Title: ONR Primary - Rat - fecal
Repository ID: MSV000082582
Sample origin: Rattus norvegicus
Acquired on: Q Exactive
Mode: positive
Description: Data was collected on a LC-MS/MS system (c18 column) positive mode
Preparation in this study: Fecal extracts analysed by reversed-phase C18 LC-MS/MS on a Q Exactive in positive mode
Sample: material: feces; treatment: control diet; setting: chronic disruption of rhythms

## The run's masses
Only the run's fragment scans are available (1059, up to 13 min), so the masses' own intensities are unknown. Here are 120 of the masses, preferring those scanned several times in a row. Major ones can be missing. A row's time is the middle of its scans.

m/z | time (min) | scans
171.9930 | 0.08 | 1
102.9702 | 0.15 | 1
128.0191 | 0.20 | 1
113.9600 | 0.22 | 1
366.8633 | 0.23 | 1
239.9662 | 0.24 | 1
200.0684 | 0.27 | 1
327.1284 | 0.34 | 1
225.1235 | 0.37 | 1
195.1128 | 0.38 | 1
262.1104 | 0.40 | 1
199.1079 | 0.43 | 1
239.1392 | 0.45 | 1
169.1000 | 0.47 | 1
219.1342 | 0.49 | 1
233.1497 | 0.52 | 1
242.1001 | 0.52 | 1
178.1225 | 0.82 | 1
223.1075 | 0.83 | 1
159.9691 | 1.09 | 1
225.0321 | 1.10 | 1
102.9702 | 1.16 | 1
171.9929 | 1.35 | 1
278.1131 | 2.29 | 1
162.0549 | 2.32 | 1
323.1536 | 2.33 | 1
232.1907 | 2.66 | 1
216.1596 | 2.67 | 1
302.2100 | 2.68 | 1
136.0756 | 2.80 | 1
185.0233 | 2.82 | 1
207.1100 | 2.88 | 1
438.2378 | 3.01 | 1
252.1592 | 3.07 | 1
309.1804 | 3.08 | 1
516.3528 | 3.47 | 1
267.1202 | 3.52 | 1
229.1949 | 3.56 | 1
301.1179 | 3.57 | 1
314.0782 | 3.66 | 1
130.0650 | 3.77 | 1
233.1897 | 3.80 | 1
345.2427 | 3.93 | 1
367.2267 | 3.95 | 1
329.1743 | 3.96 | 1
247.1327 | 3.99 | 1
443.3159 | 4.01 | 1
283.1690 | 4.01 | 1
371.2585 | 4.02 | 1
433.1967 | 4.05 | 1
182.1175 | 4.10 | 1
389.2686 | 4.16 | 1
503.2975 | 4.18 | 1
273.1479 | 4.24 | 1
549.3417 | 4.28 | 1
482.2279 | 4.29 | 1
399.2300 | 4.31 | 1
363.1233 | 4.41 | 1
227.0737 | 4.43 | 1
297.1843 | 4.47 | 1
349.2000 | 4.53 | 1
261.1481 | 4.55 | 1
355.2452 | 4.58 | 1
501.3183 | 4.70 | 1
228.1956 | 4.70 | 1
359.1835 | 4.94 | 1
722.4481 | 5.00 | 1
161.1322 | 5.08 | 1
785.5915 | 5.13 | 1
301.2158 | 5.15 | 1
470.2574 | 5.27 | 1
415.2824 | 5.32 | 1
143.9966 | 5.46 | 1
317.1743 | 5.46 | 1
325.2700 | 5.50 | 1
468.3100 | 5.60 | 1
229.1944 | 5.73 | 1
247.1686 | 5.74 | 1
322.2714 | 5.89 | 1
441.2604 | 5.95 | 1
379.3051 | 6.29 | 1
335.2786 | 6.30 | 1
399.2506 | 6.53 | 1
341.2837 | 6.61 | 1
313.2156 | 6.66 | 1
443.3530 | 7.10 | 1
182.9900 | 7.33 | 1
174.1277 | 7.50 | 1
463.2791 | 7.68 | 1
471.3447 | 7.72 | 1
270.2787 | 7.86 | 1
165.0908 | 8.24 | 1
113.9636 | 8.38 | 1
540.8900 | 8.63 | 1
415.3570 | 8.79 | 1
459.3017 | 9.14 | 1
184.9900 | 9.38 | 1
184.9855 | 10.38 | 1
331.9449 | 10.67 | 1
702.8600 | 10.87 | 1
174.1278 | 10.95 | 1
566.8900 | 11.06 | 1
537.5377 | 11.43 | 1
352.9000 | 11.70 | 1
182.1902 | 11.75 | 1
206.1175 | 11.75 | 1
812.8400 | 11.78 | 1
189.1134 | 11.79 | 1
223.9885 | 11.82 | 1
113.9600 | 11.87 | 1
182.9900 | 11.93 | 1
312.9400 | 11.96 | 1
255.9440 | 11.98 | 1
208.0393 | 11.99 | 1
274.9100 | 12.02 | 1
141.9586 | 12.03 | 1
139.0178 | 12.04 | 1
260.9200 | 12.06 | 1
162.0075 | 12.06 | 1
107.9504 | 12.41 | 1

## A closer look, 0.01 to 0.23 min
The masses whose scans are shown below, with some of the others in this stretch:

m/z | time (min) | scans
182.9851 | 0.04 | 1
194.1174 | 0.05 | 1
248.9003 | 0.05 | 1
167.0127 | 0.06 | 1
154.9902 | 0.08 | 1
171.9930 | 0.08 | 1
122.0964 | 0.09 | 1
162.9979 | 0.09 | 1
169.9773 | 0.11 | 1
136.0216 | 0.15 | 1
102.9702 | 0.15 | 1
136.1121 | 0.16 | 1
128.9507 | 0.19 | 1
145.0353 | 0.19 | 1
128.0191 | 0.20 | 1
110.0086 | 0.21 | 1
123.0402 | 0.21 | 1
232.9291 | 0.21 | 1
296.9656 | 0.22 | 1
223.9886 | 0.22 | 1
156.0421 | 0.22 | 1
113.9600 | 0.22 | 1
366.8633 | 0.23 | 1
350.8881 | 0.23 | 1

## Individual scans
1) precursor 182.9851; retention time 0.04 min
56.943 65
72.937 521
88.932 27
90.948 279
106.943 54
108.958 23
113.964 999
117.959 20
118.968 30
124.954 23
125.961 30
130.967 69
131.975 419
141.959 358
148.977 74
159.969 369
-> Likely inorganic or metal-containing ion. (p = 0.80)

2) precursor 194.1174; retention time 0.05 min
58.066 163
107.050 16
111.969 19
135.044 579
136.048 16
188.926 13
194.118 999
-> Tentatively (4-carboxyphenyl)methyl-trimethylazanium, C[N+](C)(C)Cc1ccc(C(=O)O)cc1 or a related isomer (C11H16NO2, [M]+). (p = 0.52).
Peak formulas, by exact mass: m/z 194.118 C11H16NO2+ (precursor) | m/z 135.044 C8H7O2+ (loss of C3H9N) | m/z 58.066 C3H8N+
Candidates for C11H16NO2 [M]+, with the chance of each: 0.48 (4-carboxyphenyl)methyl-trimethylazanium, C[N+](C)(C)Cc1ccc(C(=O)O)cc1 | 0.06 (3-carboxyphenyl)methyl-trimethylazanium, C[N+](C)(C)Cc1cccc(C(=O)O)c1 | 0.46 none of these

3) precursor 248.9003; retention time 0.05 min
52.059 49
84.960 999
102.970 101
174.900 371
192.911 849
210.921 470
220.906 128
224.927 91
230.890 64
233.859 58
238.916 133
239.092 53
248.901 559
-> Likely inorganic or metal-containing ion. (p = 0.80)

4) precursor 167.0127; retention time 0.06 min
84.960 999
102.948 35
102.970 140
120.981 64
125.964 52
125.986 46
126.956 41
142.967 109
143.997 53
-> Likely inorganic or metal-containing ion. (p = 0.80)

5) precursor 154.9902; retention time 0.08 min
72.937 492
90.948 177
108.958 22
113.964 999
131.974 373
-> Likely inorganic or metal-containing ion. (p = 0.80)

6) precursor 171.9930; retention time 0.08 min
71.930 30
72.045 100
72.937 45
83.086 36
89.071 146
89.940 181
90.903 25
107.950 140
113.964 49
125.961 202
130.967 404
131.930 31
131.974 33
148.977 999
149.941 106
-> Likely inorganic or metal-containing ion. (p = 0.80)

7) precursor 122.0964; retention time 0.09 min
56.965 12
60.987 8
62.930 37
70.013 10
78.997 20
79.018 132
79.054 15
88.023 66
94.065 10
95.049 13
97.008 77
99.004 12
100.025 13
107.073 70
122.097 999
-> Likely formula C8H11N ([M+H]+, ion C8H12N+).

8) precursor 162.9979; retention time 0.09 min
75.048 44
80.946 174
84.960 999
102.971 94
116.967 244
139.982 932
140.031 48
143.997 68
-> Likely inorganic or metal-containing ion. This scan alone may not settle the call. (p = 0.78)

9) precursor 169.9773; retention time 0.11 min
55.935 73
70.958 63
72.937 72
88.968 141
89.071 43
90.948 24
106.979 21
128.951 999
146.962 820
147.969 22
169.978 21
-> Likely inorganic or metal-containing ion. (p = 0.80)

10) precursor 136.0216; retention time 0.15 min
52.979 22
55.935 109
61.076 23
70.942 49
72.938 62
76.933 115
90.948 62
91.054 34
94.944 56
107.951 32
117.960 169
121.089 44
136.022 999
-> Likely inorganic or metal-containing ion. (p = 0.80)

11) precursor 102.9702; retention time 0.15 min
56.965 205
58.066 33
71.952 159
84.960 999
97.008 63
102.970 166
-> Likely inorganic or metal-containing ion. (p = 0.80)

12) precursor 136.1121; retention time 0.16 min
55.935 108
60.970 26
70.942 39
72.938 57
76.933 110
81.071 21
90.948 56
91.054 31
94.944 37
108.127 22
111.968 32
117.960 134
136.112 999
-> Best ion formula, uncertain: C9H14N+.

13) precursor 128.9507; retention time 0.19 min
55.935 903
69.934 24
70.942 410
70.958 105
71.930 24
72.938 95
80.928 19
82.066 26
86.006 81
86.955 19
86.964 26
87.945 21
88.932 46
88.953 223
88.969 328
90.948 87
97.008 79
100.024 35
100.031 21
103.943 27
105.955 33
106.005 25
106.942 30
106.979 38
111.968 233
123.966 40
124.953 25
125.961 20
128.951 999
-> Likely inorganic or metal-containing ion. (p = 0.80)

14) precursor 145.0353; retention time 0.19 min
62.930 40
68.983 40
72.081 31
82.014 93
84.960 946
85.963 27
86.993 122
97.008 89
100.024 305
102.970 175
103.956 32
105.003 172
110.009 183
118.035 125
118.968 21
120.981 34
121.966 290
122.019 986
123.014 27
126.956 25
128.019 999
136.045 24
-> Likely magnesium adduct ion: MgC5H8NONa+. (p = 0.56)

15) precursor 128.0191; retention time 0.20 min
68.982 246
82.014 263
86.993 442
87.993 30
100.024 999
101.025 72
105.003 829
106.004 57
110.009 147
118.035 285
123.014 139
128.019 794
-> Likely magnesium adduct ion: MgC3H6NO3+. (p = 0.73)

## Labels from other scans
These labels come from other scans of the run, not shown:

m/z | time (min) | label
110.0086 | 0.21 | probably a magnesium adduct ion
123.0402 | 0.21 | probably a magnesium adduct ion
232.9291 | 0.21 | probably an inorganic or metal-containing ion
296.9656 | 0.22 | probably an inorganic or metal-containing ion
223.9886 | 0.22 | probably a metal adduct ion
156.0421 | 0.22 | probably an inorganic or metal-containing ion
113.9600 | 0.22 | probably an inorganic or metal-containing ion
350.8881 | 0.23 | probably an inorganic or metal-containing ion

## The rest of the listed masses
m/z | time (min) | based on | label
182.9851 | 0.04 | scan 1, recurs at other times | probably an inorganic or metal-containing ion (perhaps background, or a peak's tail)
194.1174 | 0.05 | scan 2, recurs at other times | tentatively (4-carboxyphenyl)methyl-trimethylazanium or an isomer, C11H16NO2 [M]+, usually a lab contaminant (perhaps background, or a peak's tail)
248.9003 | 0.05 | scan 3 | probably an inorganic or metal-containing ion
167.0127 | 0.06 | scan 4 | probably an inorganic or metal-containing ion
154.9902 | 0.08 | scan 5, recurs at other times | probably an inorganic or metal-containing ion (perhaps background, or a peak's tail)
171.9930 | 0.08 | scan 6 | probably an inorganic or metal-containing ion
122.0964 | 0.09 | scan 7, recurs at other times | probably C8H11N [M+H]+ (perhaps background, or a peak's tail)
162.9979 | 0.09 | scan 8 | probably an inorganic or metal-containing ion
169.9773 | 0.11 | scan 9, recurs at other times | probably an inorganic or metal-containing ion (perhaps background, or a peak's tail)
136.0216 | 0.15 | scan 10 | probably an inorganic or metal-containing ion
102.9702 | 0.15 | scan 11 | probably an inorganic or metal-containing ion
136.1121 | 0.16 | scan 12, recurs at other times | tentatively C9H14N+ (perhaps background, or a peak's tail)
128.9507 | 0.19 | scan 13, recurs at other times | probably an inorganic or metal-containing ion (perhaps background, or a peak's tail)
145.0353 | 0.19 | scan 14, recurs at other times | probably a magnesium adduct ion (perhaps background, or a peak's tail)
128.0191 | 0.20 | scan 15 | probably a magnesium adduct ion
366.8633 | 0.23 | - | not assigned